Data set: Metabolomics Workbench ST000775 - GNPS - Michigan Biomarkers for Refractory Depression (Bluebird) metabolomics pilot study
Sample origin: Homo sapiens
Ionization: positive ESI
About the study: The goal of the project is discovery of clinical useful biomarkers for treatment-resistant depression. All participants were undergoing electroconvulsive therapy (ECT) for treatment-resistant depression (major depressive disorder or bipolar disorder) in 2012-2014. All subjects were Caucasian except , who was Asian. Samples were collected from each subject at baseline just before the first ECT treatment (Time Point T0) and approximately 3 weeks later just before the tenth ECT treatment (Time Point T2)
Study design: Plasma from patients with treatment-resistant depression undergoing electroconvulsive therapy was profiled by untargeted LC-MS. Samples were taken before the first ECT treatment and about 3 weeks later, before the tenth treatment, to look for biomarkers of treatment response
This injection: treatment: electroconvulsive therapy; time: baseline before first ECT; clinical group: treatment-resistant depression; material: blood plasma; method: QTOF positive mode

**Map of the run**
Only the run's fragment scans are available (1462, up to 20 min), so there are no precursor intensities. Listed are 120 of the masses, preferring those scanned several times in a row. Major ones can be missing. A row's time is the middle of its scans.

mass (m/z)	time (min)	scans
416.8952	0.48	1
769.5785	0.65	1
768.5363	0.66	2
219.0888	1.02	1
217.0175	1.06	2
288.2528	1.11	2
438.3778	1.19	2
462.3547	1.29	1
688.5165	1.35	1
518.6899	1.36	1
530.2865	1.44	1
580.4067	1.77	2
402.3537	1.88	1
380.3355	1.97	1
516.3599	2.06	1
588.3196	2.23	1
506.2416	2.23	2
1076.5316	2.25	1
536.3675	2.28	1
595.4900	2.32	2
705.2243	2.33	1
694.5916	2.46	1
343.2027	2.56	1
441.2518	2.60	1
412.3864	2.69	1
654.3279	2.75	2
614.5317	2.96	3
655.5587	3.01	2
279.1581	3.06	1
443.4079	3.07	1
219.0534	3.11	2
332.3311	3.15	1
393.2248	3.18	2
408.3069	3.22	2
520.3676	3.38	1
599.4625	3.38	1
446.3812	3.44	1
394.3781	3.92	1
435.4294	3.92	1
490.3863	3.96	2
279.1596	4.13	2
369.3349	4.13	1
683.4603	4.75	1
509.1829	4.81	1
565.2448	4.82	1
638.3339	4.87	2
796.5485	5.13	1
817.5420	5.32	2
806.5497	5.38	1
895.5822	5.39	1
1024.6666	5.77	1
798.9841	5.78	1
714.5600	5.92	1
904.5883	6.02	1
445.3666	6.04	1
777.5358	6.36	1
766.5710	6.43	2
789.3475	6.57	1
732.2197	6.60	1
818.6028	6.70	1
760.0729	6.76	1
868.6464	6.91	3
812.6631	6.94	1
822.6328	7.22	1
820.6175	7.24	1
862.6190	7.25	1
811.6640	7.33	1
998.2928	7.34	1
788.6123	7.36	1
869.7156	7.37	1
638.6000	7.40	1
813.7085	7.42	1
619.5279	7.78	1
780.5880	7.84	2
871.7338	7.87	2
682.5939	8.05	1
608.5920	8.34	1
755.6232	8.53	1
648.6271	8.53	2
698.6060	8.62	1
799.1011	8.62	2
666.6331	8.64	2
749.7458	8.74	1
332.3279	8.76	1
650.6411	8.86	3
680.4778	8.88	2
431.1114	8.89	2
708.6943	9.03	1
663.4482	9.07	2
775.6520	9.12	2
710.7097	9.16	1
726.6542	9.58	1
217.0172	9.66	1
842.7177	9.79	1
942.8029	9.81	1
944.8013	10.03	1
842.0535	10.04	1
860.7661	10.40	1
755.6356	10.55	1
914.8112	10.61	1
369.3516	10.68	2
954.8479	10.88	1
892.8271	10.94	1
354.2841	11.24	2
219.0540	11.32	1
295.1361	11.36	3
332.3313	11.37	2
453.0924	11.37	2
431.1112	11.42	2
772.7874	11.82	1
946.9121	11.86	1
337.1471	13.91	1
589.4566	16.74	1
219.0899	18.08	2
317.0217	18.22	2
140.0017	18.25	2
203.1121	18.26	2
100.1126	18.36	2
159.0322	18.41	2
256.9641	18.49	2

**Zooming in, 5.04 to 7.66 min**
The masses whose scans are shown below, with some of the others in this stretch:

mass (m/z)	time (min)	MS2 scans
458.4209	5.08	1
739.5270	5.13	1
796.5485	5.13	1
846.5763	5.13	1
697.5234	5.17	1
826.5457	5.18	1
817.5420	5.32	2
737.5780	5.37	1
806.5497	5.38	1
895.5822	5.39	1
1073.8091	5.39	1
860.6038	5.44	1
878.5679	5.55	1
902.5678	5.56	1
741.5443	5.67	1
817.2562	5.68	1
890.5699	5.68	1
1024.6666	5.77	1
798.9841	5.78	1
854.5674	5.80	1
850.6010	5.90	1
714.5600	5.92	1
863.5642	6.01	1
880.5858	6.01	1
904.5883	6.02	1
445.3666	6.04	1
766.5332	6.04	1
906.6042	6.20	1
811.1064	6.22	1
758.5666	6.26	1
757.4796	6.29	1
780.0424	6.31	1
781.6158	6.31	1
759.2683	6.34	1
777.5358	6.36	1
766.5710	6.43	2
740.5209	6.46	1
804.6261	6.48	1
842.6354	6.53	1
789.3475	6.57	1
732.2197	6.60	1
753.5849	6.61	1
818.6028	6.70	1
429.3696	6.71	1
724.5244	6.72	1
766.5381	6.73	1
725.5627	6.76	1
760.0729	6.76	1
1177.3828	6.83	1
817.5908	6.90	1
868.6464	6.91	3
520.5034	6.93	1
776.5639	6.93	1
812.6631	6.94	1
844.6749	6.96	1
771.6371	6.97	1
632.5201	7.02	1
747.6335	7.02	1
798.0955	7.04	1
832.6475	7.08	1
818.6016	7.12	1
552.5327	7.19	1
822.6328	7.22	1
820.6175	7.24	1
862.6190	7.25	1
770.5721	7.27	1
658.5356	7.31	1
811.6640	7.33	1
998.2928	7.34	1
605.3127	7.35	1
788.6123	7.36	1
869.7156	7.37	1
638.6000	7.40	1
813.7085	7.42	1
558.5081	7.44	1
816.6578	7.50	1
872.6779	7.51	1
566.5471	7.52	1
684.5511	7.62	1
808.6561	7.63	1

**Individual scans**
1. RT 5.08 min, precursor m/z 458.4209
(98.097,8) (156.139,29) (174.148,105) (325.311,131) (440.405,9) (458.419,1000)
Ion C27H56NO4+, likely [M+H]+ of C27H55NO4; structure open. Estimated probability 0.94. Likely class: Fatty Acyls.
Structure candidates for C27H55NO4 [M+H]+, most likely first: 10% CCCCCCCCCCCCCCCCCC(=O)OC(C)CN(CC(C)O)CC(C)O (in silico) | 90% not listed
Peak assignments: m/z 98.097 C6H12N+ | m/z 156.139 C9H18NO+ | m/z 174.148 C9H20NO2+ | m/z 325.311 C21H41O2+ (loss of C6H15NO2) | m/z 458.419 C27H56NO4+ (precursor)

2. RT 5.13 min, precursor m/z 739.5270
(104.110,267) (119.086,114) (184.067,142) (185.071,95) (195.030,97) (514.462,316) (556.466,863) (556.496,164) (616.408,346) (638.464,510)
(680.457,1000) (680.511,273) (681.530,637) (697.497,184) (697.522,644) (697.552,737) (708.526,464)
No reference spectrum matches. No confident formula. Mass differences fit C2H2O to 697.522, C3H9N to 680.457. By mass alone: 119.086 C9H11+.

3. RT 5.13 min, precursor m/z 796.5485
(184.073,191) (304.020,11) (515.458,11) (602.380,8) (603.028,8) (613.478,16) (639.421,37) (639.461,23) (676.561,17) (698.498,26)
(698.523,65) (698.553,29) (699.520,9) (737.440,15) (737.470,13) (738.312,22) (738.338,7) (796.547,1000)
Best ion formula, uncertain: C44H79NO9P+. Estimated probability 0.54.
Peak assignments: m/z 184.073 C5H15NO4P+ | m/z 515.458 C31H64O3P+ | m/z 602.380 C31H57NO8P+ (loss of C13H22O) | m/z 639.461 C33H68O9P+ (loss of C11H11N) | m/z 796.547 C44H79NO9P+ (precursor)

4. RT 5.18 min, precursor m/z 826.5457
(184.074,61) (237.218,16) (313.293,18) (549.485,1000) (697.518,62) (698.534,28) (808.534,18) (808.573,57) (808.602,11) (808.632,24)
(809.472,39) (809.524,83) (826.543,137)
Ion C41H81NO13P+, likely [M+NH4]+ of C41H77O13P; structure open. Estimated probability 0.98.
Peak assignments: m/z 184.074 C5H15NO4P+ | m/z 697.518 C40H74O7P+ | m/z 809.524 C41H78O13P+ (loss of NH3) | m/z 826.543 C41H81NO13P+ (precursor)

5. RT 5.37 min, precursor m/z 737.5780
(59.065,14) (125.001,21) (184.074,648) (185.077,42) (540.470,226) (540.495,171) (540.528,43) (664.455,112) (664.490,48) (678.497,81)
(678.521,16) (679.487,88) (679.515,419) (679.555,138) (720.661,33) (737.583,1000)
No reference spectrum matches. Tentative formulas, best first: C39H82N2O8P+ 0.09.

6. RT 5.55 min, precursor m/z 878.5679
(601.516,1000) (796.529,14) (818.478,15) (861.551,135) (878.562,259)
Probably PI 36:3, C45H81O13P, as [M+NH4]+. Estimated probability 0.82.
Peak assignments: m/z 861.551 C45H82O13P+ (loss of NH3)

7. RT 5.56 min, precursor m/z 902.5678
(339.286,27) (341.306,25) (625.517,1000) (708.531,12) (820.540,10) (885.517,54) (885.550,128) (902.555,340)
Fragments are those of a phosphatidylinositol. Mass fits PI 38:5, C47H81O13P, as [M+NH4]+.
Peak assignments: m/z 885.550 C47H82O13P+ (loss of NH3)

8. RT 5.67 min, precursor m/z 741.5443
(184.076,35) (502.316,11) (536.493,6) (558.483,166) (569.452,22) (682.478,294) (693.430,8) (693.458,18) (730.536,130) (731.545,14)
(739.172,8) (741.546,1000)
Ion C39H79N2NaO7P+, likely [M+Na]+ of C39H79N2O7P; structure open. Estimated probability 0.94.
Peak assignments: m/z 184.076 C12H10NO+ | m/z 682.478 C36H70NNaO7P+ (loss of C3H9N) | m/z 741.546 C39H79N2NaO7P+ (precursor)

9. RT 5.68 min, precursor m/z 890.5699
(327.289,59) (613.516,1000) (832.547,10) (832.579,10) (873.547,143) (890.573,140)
PI 37:4, C46H81O13P, [M+NH4]+; phosphatidylinositol by its class-specific fragments. Sum composition; the individual chains are not resolved.
Peak assignments: m/z 327.289 C20H39O3+ | m/z 873.547 C46H82O13P+ (loss of NH3) | m/z 890.573 C46H85NO13P+ (precursor)

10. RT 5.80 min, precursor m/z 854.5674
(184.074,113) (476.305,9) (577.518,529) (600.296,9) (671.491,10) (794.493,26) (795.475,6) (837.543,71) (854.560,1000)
Level 4: C43H85NO13P+.
Peak assignments: m/z 184.074 C5H15NO4P+ | m/z 577.518 C37H69O4+

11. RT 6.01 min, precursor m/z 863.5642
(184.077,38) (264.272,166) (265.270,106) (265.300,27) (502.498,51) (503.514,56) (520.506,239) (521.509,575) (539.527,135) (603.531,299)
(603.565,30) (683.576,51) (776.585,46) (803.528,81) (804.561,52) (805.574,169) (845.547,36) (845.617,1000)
Best ion formula, uncertain: C45H84O13P+.

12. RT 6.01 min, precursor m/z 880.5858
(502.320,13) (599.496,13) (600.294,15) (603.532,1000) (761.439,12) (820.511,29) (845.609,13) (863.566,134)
phosphatidylinositol; PI 36:2; C45H83O13P; [M+NH4]+. Only the total of carbons and double bonds is known.
Peak assignments: m/z 863.566 C45H84O13P+ (loss of NH3)

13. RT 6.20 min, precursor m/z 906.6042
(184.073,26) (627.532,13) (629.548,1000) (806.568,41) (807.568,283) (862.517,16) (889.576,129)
Fragments are those of a phosphatidylinositol. Mass fits PI 38:3, C47H85O13P, as [M+NH4]+. Only the total of carbons and double bonds is known.
Peak assignments: m/z 889.576 C47H86O13P+ (loss of NH3)

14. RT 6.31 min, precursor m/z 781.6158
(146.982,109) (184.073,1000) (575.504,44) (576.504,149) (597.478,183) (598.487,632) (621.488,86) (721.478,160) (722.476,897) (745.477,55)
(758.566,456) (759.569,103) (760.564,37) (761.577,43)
[M+H]+ of SM 40:4;O2, C45H85N2O6P. Estimated probability 0.97.
Peak assignments: m/z 184.073 C5H15NO4P+ | m/z 597.478 C34H66N2O4P+ (loss of C11H20O2)

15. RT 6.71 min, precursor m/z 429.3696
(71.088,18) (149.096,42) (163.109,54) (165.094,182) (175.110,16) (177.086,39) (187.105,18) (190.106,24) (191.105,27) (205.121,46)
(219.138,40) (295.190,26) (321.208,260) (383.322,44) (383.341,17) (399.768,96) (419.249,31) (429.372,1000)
Best ion formula, uncertain: C29H49O2+.

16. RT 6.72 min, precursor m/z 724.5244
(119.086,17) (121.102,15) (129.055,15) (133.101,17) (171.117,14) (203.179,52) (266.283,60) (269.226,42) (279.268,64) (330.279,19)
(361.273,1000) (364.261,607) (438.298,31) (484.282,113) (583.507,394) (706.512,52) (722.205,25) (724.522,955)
Lipid PE O-36:5 (C41H74NO7P, [M+H]+), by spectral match.
Peak assignments: m/z 119.086 C9H11+ | m/z 121.102 C9H13+ | m/z 129.055 C6H9O3+ | m/z 133.101 C10H13+ | m/z 171.117 C13H15+ | m/z 203.179 C15H23+ | m/z 266.283 C18H36N+ | m/z 269.226 C20H29+ | m/z 279.268 C19H35O+ | m/z 330.279 C22H36NO+ | m/z 361.273 C23H37O3+ | m/z 364.261 C18H39NO4P+ | m/z 438.298 C21H45NO6P+ | m/z 484.282 C25H43NO6P+ | m/z 583.507 C39H67O3+ (loss of C2H8NO4P) | m/z 724.522 C41H75NO7P+ (precursor)

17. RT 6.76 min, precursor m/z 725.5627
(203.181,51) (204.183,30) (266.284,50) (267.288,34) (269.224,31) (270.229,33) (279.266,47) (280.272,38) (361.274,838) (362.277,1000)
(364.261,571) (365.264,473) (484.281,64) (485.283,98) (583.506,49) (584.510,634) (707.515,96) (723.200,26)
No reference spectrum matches. Tentative formulas, best first: C41H77N2O8+ 0.10.

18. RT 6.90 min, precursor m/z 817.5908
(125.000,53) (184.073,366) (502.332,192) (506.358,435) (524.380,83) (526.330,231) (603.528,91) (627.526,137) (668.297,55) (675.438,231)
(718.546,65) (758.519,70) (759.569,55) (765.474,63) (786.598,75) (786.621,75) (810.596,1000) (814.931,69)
Best ion formula, uncertain: C46H84NNaO7P+. The selected precursor is its M+1 isotope peak. Estimated probability 0.56.

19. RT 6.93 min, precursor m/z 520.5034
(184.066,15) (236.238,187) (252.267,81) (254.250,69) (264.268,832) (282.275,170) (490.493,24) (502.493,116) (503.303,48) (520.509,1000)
ceramide; Cer 18:1;O2/16:0; C34H67NO3; [M+H-H2O]+. Double-bond positions are not determined.
Peak assignments: m/z 236.238 C16H30N+ | m/z 254.250 C16H32NO+ | m/z 264.268 C18H34N+ | m/z 520.509 C34H66NO2+ (precursor)

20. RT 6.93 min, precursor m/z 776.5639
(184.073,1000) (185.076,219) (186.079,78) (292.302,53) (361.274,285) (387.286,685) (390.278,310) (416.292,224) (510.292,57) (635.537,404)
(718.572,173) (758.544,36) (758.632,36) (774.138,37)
Ion formula C45H79NO7P+; adduct and structure open. Estimated probability 0.99.
Peak assignments: m/z 184.073 C5H15NO4P+ | m/z 292.302 C20H38N+ | m/z 361.274 C23H37O3+ | m/z 416.292 C22H43NO4P+

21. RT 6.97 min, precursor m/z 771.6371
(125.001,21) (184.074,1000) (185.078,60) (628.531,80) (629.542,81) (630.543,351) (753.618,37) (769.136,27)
Fragments are those of a sphingomyelin. Mass fits SM 39:2;O2, C44H87N2O6P, as [M+H]+. Only the total of carbons and double bonds is known.
Peak assignments: m/z 184.074 C5H15NO4P+

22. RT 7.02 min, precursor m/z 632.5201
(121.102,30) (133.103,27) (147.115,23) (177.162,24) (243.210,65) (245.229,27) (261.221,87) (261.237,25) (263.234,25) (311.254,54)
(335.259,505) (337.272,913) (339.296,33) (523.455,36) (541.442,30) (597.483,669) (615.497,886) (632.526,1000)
Ion C39H70NO5+, likely [M+NH4]+ of C39H66O5; structure open. Estimated probability 0.99.
Peak assignments: m/z 243.210 C18H27+ | m/z 261.221 C18H29O+ | m/z 335.259 C21H35O3+ | m/z 337.272 C21H37O3+ | m/z 615.497 C39H67O5+ (loss of NH3) | m/z 632.526 C39H70NO5+ (precursor)

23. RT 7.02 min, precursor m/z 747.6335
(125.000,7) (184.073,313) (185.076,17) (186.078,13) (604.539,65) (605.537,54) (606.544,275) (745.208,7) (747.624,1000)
Lipid: SM 37:0;O2 (C42H87N2O6P, [M+H]+).
Peak assignments: m/z 184.073 C5H15NO4P+ | m/z 605.537 C34H74N2O4P+ (loss of C8H14O2)

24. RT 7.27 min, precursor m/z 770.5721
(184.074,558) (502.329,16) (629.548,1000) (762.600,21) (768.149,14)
Best ion formula, uncertain: C43H81NO8P+. A better scan would help confirm this. Estimated probability 0.79.
Peak assignments: m/z 184.074 C5H15NO4P+ | m/z 629.548 C41H73O4+ (loss of C2H8NO4P)

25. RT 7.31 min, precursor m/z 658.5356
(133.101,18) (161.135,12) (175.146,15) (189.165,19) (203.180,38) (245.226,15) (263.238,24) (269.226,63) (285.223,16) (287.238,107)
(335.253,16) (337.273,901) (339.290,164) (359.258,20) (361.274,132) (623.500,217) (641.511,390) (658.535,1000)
Fragments are those of a diacylglycerol. Mass fits DG 18:2_20:4, C41H68O5, as [M+NH4]+.
Peak assignments: m/z 203.180 C15H23+ | m/z 269.226 C20H29+ | m/z 287.238 C20H31O+ | m/z 337.273 C21H37O3+ | m/z 339.290 C21H39O3+ | m/z 361.274 C23H37O3+ | m/z 623.500 C41H67O4+ (loss of H2O + NH3) | m/z 641.511 C41H69O5+ (loss of NH3) | m/z 658.535 C41H72NO5+ (precursor)

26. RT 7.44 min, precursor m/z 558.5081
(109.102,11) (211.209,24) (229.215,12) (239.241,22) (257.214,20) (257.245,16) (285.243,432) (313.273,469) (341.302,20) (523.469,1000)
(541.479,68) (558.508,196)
diacylglycerol; DG 14:0_16:0; C33H64O5; [M+NH4]+.
Peak assignments: m/z 285.243 C17H33O3+ | m/z 313.273 C19H37O3+ | m/z 523.469 C33H63O4+ (loss of H2O + NH3) | m/z 558.508 C33H68NO5+ (precursor)

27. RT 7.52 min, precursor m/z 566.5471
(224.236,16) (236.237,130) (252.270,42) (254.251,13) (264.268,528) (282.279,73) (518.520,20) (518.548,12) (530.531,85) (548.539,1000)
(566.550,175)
Lipid: Cer 18:1;O2/18:0 (C36H71NO3, [M+H]+). Double-bond positions are not determined.
Peak assignments: m/z 236.237 C16H30N+ | m/z 252.270 C17H34N+ | m/z 264.268 C18H34N+ | m/z 282.279 C18H36NO+ | m/z 530.531 C36H68NO+ (loss of 2 H2O) | m/z 548.539 C36H70NO2+ (loss of H2O) | m/z 566.550 C36H72NO3+ (precursor)

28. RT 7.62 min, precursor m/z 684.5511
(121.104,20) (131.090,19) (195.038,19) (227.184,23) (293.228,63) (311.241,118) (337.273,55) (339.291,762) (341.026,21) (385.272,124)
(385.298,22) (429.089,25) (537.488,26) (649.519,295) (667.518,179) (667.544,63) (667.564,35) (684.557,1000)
Ion formula C43H74NO5+; adduct and structure open. Estimated probability 0.97.
Peak assignments: m/z 293.228 C22H29+ | m/z 337.273 C21H37O3+ | m/z 339.291 C21H39O3+ | m/z 385.272 C25H37O3+ | m/z 649.519 C43H69O4+ (loss of H2O + NH3) | m/z 684.557 C43H74NO5+ (precursor)

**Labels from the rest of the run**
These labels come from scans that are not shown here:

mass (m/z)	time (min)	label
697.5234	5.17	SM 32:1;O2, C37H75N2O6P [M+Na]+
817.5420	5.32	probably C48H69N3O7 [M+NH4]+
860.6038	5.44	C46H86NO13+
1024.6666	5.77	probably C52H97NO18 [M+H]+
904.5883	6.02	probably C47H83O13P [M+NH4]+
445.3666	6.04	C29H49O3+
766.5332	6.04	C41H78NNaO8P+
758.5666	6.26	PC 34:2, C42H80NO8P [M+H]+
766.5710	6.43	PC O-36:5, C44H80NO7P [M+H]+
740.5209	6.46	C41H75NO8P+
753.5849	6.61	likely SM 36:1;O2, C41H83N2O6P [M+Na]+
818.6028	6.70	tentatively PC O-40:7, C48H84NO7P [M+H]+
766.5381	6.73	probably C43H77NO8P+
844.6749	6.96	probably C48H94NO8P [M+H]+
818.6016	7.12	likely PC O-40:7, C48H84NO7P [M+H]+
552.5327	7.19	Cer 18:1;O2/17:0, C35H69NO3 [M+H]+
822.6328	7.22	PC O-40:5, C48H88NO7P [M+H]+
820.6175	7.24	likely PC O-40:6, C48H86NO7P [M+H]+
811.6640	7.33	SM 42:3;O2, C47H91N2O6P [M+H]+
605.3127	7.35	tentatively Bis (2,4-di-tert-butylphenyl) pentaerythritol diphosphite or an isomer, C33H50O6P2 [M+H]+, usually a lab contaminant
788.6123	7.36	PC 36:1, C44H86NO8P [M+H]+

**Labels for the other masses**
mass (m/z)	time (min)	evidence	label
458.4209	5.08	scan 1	probably C27H55NO4 [M+H]+
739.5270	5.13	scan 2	unassigned
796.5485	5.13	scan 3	tentatively C44H79NO9P+
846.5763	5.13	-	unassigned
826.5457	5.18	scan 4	probably C41H77O13P [M+NH4]+
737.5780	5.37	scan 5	unassigned
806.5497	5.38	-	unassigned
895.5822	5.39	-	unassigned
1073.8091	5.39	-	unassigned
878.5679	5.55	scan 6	likely PI 36:3, C45H81O13P [M+NH4]+
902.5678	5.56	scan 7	PI 38:5, C47H81O13P [M+NH4]+
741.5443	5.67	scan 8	probably C39H79N2O7P [M+Na]+
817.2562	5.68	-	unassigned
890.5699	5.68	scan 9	PI 37:4, C46H81O13P [M+NH4]+
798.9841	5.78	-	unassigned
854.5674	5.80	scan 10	C43H85NO13P+
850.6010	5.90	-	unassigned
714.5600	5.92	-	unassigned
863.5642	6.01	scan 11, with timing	probably [M+H]+ of the molecule that gives 880.5858 (PI 36:2)
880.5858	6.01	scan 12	PI 36:2, C45H83O13P [M+NH4]+
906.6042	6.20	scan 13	PI 38:3, C47H85O13P [M+NH4]+
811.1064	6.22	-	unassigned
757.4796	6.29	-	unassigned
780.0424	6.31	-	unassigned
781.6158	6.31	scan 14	SM 40:4;O2, C45H85N2O6P [M+H]+
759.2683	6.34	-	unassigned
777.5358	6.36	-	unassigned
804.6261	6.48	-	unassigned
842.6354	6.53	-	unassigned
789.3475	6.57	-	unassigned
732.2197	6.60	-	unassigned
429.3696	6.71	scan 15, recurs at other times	tentatively C29H49O2+ (perhaps background, or a peak's tail)
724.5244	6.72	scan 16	putatively PE O-36:5, C41H74NO7P [M+H]+
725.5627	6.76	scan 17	unassigned
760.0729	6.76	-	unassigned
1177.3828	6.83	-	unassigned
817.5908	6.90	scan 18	perhaps an isotope peak of C46H84NNaO7P+
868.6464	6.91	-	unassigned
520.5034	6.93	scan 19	Cer 18:1;O2/16:0, C34H67NO3 [M+H-H2O]+
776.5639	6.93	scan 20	C45H79NO7P+
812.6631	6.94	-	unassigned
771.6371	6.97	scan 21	SM 39:2;O2, C44H87N2O6P [M+H]+
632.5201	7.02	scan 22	probably C39H66O5 [M+NH4]+
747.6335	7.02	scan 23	SM 37:0;O2, C42H87N2O6P [M+H]+
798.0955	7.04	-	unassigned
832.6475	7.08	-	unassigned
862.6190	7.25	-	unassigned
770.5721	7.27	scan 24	tentatively C43H81NO8P+
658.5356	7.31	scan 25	DG 18:2_20:4, C41H68O5 [M+NH4]+
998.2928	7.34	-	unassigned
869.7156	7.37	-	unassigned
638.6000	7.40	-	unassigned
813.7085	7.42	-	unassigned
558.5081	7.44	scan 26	DG 14:0_16:0, C33H64O5 [M+NH4]+
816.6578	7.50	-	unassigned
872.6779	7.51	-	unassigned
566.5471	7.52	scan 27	Cer 18:1;O2/18:0, C36H71NO3 [M+H]+
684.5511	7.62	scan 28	C43H74NO5+
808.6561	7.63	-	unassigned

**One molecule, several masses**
- At 6.01 min, 2 masses probably come from one molecule, PI 36:2 (C45H83O13P): 880.5858 [M+NH4]+ and 863.5642 [M+H]+.